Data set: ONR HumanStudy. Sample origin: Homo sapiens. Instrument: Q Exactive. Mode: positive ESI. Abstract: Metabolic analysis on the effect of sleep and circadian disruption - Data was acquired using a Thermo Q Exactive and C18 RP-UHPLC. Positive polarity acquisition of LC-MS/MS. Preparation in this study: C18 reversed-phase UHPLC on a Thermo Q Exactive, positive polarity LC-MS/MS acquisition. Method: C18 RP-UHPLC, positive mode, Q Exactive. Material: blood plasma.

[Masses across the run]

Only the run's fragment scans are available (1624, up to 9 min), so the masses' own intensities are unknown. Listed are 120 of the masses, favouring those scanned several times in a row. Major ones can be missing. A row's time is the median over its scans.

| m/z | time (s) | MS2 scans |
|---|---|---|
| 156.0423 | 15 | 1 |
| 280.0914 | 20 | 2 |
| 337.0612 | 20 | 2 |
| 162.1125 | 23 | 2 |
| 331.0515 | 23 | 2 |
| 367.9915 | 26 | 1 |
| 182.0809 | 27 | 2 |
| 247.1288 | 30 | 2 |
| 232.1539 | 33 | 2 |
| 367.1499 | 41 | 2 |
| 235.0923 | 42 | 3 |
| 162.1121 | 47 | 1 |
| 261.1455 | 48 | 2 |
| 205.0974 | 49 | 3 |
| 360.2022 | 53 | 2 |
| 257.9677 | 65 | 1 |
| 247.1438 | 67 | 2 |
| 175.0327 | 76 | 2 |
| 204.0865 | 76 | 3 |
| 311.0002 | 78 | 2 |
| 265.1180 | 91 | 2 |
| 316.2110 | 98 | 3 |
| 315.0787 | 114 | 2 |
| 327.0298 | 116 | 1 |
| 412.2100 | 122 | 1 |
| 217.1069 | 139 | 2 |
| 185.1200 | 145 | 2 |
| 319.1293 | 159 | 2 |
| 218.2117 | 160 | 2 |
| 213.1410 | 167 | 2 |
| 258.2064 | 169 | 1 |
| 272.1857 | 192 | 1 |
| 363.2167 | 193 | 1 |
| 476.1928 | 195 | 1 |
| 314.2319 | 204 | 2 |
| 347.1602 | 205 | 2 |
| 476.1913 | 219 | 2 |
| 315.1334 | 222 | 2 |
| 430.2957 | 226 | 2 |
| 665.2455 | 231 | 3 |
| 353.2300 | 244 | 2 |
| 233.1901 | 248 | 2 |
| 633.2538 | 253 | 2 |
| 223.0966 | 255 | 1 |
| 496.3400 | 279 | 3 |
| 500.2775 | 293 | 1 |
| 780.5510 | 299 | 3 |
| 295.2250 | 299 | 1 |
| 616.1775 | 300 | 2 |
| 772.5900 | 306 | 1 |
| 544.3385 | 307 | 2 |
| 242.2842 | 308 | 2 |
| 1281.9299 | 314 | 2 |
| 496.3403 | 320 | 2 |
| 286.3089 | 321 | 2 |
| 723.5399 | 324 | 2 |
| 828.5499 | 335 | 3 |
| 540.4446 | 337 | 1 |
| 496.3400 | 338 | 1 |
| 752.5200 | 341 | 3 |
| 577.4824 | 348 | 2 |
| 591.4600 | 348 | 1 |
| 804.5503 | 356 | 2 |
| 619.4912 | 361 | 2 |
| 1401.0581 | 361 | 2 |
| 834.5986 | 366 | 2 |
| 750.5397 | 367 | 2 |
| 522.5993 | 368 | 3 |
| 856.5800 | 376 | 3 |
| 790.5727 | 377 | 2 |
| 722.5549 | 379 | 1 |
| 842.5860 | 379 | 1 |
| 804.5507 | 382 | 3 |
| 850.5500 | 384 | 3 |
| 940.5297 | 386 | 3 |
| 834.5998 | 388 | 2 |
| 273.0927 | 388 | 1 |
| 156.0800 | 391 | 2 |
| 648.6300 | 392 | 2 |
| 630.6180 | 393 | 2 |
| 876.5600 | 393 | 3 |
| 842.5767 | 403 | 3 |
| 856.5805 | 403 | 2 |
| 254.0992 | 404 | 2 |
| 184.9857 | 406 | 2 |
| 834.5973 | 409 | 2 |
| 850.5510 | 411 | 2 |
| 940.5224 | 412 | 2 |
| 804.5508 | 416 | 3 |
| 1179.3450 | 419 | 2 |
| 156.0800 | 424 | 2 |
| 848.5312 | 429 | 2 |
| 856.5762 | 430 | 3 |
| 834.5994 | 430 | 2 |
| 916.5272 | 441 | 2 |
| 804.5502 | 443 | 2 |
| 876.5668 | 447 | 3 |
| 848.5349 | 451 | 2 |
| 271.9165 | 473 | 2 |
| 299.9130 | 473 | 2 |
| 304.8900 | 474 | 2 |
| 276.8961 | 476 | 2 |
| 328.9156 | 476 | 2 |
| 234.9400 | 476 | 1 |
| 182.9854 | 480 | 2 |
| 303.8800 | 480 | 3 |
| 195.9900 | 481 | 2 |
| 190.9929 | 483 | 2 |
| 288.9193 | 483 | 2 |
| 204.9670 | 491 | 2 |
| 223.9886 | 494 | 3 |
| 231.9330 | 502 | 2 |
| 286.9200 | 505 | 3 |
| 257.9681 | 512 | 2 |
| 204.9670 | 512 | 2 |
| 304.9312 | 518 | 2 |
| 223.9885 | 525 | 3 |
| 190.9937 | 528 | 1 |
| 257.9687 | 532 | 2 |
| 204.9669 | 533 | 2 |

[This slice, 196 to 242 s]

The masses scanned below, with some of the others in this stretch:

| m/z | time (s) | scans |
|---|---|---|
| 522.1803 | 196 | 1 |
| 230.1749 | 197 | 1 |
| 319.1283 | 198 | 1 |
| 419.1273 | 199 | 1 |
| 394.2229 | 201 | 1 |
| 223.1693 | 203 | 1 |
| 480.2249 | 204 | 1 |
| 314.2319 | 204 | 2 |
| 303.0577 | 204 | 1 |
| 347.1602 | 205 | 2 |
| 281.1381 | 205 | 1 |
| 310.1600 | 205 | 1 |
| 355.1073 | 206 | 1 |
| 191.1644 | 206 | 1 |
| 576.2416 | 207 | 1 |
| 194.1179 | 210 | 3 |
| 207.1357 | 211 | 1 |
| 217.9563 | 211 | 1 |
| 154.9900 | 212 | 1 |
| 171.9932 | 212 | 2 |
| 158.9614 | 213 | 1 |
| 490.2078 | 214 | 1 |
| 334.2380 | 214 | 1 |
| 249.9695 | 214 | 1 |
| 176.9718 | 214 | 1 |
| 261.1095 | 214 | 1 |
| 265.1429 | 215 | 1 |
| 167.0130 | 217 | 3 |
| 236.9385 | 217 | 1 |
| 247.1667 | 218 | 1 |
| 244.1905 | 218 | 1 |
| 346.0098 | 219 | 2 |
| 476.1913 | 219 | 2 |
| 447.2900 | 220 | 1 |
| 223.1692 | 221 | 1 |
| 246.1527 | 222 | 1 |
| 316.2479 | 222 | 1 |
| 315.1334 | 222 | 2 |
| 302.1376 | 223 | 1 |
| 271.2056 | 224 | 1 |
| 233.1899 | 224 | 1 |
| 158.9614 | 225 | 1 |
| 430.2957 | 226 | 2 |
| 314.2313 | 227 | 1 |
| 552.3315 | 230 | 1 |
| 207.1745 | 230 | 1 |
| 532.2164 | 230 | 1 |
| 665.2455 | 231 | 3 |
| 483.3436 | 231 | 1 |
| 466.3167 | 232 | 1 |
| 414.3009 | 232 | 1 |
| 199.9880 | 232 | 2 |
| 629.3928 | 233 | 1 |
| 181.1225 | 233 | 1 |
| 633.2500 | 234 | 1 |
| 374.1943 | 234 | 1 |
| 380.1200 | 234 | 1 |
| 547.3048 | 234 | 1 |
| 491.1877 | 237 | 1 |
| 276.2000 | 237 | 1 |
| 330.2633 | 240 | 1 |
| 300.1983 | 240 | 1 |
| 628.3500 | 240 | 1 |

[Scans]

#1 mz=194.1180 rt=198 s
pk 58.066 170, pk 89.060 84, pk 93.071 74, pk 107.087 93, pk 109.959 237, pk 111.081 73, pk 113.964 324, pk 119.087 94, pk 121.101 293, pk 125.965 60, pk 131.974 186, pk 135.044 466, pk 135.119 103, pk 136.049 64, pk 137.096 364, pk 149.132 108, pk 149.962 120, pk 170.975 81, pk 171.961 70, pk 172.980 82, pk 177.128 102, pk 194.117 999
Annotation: Ion C11H16NO2+, likely [M+H]+ of C11H15NO2; structure open.

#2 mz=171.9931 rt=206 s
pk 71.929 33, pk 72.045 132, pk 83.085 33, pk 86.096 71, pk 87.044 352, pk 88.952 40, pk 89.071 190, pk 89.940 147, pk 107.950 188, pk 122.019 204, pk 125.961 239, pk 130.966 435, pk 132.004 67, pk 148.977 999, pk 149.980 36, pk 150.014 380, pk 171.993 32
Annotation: Likely inorganic or metal-containing ion. A better scan would help confirm this. (p = 0.78)

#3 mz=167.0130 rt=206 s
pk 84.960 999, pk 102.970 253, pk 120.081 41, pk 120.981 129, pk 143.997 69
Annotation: Likely inorganic or metal-containing ion. (p = 0.80)

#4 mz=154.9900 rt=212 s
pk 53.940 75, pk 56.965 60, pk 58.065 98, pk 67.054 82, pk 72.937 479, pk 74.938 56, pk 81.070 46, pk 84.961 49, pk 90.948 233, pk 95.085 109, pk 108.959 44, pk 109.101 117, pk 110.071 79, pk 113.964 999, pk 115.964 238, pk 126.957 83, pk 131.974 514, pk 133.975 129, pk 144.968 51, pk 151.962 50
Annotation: Likely inorganic or metal-containing ion. (p = 0.80)

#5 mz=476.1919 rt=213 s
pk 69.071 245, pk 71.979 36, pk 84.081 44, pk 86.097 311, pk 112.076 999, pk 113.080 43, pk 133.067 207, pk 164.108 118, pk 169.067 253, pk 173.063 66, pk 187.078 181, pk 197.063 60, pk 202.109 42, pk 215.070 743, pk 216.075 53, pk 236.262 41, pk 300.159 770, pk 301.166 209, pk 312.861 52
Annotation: Ion C24H30NO9+, likely [M+H]+ of C24H29NO9; structure open. (p = 0.85).
Peak formulas, by exact mass:
  69.071 C5H9+
  84.081 C5H10N+
  86.097 C5H12N+
  112.076 C6H10NO+
  164.108 C10H14NO+
  215.070 C13H11O3+
  300.159 C18H22NO3+
  301.166 C15H25O6+

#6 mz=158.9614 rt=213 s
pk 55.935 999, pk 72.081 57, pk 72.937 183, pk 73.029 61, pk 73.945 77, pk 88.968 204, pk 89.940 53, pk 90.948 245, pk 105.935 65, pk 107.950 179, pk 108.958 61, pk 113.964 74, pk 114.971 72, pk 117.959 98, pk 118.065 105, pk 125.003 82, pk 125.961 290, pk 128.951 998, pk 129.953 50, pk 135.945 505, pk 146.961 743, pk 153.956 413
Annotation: Likely salt cluster ion. (p = 0.80)

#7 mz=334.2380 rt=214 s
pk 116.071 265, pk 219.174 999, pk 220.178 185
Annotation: Ion C20H32NO3+, likely [M+H]+ of C20H31NO3; structure open. (p = 1.00). Likely class: Carboxylic acids and derivatives.
Peak formulas, by exact mass:
  116.071 C5H10NO2+
  219.174 C15H23O+
Structure candidates for C20H31NO3 [M+H]+, most likely first:
  CC(C)(C)c1cc(CN2CCCC2C(=O)O)cc(C(C)(C)C)c1O (in silico) (0.22)
  other (0.78)

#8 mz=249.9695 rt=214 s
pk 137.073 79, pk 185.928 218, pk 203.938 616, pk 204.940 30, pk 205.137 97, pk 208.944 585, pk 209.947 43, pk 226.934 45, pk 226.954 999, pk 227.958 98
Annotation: Likely inorganic or metal-containing ion. (p = 0.80)

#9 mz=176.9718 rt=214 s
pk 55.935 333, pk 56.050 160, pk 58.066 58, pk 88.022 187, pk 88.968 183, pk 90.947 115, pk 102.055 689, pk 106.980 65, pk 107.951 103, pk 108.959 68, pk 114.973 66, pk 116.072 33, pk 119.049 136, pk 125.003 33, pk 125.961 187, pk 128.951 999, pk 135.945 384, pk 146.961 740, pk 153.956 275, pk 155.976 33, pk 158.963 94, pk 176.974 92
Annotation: Likely inorganic or metal-containing ion. (p = 0.80)

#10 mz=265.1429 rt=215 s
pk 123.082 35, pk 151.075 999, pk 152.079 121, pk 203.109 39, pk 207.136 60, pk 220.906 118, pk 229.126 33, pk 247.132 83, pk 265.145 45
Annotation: Gamma-CEHC, C15H20O4, [M+H]+, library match (level 2). SMILES Cc1c(O)cc2c(c1C)OC(C)(CCC(=O)O)CC2. Class: Organoheterocyclic compounds / Benzopyrans.
Peak formulas, by exact mass:
  151.075 C9H11O2+
  247.132 C15H19O3+ (H2O lost)
  265.145 C15H21O4+ precursor

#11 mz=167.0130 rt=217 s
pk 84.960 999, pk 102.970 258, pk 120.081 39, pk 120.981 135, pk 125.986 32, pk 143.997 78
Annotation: Likely inorganic or metal-containing ion. (p = 0.80)

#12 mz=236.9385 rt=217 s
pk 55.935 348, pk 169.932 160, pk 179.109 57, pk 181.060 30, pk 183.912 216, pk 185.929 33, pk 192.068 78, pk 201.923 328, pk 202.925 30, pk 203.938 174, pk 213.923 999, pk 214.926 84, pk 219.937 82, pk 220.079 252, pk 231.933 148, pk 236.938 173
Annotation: Likely inorganic or metal-containing ion. (p = 0.80)

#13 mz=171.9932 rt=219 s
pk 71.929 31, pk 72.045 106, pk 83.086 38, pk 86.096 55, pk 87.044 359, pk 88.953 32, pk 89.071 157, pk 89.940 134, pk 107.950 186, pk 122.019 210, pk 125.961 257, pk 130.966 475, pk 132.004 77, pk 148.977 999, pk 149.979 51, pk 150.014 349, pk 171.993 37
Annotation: Likely inorganic or metal-containing ion. A better scan would help confirm this. (p = 0.78)

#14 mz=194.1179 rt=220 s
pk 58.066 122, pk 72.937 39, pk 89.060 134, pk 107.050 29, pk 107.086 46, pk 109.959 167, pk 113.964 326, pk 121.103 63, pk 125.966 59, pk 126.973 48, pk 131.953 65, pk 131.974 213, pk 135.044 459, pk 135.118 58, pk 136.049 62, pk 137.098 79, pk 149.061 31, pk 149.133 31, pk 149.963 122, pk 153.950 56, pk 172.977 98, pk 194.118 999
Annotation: Best ion formula, uncertain: C11H16NO2+.

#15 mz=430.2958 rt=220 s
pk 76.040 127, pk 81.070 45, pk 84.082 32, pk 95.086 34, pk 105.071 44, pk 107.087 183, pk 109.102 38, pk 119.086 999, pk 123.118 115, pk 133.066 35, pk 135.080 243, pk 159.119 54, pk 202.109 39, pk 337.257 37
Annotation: [M+H-2H2O]+ of C26H43NO6, probably glycohyocholic acid, CC(CCC(=O)NCC(=O)O)C1CCC2C3C(O)C(O)C4CC(O)CCC4(C)C3CCC12C. (p = 0.74). Likely class: Steroids and steroid derivatives. A better scan would help confirm this.
Peak formulas, by exact mass:
  76.040 C2H6NO2+
  81.070 C6H9+
  105.071 C8H9+
  119.086 C9H11+
  135.080 C9H11O+
Structure candidates for C26H43NO6 [M+H-2H2O]+, most likely first:
  glycohyocholic acid, CC(CCC(=O)NCC(=O)O)C1CCC2C3C(O)C(O)C4CC(O)CCC4(C)C3CCC12C (0.74)
  other (0.26)

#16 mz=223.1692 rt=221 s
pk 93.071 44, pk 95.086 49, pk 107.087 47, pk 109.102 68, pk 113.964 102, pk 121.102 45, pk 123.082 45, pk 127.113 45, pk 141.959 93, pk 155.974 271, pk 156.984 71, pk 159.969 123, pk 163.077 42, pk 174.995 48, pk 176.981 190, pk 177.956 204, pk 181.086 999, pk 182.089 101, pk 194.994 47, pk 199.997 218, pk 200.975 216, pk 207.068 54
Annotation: Composition C14H23O2+; not identified further. A better scan would help confirm this. Much of the strong signal is not assigned to this ion.

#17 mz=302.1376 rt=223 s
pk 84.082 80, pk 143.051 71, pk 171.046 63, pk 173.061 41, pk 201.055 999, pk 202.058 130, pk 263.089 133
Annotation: Composition C17H20NO4+; not identified further. (p = 1.00). Likely class: Benzodioxoles.
Peak formulas, by exact mass:
  84.082 C5H10N+
  173.061 C11H9O2+
  201.055 C12H9O3+

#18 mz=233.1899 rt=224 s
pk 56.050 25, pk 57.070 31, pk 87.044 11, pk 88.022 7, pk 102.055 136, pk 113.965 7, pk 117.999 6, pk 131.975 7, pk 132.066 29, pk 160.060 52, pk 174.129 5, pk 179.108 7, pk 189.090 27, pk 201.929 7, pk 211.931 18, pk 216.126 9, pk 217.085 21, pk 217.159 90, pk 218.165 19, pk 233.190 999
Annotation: Best ion formula, uncertain: C16H25O+. The call may need more than this one scan.

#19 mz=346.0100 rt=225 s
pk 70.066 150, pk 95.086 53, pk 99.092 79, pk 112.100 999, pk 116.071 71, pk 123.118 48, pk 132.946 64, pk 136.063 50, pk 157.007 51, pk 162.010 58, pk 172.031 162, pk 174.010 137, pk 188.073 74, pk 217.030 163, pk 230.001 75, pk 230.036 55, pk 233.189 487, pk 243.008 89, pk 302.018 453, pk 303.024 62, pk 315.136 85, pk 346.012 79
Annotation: Likely metal adduct ion. (p = 0.58)

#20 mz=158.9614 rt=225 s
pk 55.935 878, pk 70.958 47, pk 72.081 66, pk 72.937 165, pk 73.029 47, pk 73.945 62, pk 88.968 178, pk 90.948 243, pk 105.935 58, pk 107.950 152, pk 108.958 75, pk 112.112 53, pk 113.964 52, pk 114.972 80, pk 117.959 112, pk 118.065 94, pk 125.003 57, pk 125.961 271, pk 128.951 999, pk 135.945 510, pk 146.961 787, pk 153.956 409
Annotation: Likely salt cluster ion. (p = 0.80)

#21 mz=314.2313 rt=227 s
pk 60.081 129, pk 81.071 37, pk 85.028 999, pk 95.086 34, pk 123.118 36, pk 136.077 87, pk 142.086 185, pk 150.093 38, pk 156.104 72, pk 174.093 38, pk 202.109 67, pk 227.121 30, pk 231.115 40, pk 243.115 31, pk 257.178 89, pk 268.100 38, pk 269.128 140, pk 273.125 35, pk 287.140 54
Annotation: Best ion formula, uncertain: C17H32NO4+. (p = 0.80). Likely class: Fatty Acyls.
Peak formulas, by exact mass:
  60.081 C3H10N+
  85.028 C4H5O2+
  142.086 C7H12NO2+

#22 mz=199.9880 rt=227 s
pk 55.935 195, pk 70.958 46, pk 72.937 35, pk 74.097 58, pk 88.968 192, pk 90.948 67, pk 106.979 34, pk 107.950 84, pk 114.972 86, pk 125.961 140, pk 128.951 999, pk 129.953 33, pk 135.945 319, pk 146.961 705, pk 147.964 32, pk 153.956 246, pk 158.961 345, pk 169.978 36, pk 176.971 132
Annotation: Likely inorganic or metal-containing ion. (p = 0.80)

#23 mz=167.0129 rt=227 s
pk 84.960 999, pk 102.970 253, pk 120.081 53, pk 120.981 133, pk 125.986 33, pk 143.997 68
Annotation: Likely inorganic or metal-containing ion. (p = 0.80)

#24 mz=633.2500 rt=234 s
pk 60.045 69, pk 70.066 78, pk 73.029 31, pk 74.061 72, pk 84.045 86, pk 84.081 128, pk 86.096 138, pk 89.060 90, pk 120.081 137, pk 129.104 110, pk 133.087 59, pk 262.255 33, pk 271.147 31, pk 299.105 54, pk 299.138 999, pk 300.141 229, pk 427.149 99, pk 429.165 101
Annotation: Small ions: 120.081 C8H10N+, 89.060 C4H9O2+, 86.096 C5H12N+, 84.081 C5H10N+, 84.045 C4H6NO+, 74.061 C3H8NO+, 70.066 C4H8N+, 60.045 C2H6NO+.

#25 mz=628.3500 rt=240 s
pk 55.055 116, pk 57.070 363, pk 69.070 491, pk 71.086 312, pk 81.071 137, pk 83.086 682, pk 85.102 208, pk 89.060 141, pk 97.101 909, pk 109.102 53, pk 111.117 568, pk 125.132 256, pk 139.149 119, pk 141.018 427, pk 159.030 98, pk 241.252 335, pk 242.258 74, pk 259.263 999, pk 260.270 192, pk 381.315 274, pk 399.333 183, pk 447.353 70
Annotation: Ion C28H54NO14+, likely [M+NH4]+ of C28H50O14; structure open. (p = 0.97). Likely class: Fatty Acyls.
Peak formulas, by exact mass:
  55.055 C4H7+
  57.070 C4H9+
  69.070 C5H9+
  71.086 C5H11+
  81.071 C6H9+
  83.086 C6H11+
  85.102 C6H13+
  89.060 C4H9O2+
  97.101 C7H13+
  109.102 C8H13+
  111.117 C8H15+
  125.132 C9H17+
  141.018 C6H5O4+
  241.252 C16H33O+
  259.263 C16H35O2+
  381.315 C27H41O+

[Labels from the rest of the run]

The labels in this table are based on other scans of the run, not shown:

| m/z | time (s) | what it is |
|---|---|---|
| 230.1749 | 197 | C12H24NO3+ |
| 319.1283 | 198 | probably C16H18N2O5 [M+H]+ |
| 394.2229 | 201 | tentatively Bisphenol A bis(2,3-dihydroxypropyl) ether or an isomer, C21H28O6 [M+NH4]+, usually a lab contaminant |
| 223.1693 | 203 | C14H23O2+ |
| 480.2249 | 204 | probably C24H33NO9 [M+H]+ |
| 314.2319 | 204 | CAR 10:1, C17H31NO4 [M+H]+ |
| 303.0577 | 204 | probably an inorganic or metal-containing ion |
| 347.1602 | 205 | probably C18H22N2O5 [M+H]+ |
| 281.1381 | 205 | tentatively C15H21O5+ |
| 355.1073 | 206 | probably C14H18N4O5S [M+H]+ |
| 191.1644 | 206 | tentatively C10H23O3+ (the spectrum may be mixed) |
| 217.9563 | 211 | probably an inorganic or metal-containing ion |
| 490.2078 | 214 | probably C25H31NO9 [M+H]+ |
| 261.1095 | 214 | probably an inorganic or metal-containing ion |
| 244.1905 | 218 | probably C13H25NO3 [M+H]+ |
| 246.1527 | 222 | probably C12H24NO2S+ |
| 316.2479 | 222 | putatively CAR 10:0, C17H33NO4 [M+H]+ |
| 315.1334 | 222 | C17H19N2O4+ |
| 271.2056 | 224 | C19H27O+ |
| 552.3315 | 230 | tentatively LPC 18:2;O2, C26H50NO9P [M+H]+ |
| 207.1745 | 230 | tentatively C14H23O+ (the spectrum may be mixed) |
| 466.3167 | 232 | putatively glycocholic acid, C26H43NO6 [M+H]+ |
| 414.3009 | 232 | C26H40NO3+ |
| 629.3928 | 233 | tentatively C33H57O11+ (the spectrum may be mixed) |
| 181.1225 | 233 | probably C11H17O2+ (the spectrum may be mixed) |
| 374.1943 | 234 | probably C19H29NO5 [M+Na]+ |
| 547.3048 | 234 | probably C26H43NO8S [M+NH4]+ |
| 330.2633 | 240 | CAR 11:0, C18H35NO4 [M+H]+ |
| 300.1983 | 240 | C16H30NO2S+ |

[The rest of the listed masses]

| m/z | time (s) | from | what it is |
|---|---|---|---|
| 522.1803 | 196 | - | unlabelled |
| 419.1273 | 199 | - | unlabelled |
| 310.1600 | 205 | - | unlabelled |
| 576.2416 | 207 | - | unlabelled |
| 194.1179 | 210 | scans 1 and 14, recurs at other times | probably C11H15NO2 [M+H]+ (perhaps background, or a peak's tail) |
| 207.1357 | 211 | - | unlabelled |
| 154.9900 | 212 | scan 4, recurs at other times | probably an inorganic or metal-containing ion (perhaps background, or a peak's tail) |
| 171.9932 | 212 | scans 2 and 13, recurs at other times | probably an inorganic or metal-containing ion (perhaps background, or a peak's tail) |
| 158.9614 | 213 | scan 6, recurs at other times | probably a salt cluster ion (perhaps background, or a peak's tail) |
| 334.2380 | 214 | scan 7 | probably C20H31NO3 [M+H]+ |
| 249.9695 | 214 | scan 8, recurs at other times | probably an inorganic or metal-containing ion (perhaps background, or a peak's tail) |
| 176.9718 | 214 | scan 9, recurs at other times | probably an inorganic or metal-containing ion (perhaps background, or a peak's tail) |
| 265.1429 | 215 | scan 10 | putatively Gamma-CEHC, C15H20O4 [M+H]+ |
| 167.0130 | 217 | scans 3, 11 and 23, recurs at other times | probably an inorganic or metal-containing ion (perhaps background, or a peak's tail) |
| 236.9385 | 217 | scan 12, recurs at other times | probably an inorganic or metal-containing ion (perhaps background, or a peak's tail) |
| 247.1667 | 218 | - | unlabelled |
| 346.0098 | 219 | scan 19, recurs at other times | probably a metal adduct ion (perhaps background, or a peak's tail) |
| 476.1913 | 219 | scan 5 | probably C24H29NO9 [M+H]+ |
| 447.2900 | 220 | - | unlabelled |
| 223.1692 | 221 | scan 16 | probably C14H23O2+ (the spectrum may be mixed) |
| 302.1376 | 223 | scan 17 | C17H20NO4+ |
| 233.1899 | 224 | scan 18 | tentatively C16H25O+ |
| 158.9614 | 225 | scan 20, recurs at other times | probably a salt cluster ion (perhaps background, or a peak's tail) |
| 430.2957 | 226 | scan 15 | likely glycohyocholic acid, C26H43NO6 [M+H-2H2O]+ |
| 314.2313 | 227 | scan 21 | tentatively C17H32NO4+ |
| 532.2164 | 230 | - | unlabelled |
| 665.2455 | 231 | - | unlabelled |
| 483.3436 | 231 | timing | probably [M+NH4]+ of the molecule that gives 466.3167 (putatively glycocholic acid) |
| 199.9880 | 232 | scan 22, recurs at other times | probably an inorganic or metal-containing ion (perhaps background, or a peak's tail) |
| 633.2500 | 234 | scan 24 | unlabelled |
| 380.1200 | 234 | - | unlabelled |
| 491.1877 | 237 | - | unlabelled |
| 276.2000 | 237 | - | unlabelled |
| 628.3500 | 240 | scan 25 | probably C28H50O14 [M+NH4]+ |

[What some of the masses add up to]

- At 232 s, 2 masses probably come from one molecule, putatively glycocholic acid (C26H43NO6): 466.3167 [M+H]+ and 483.3436 [M+NH4]+.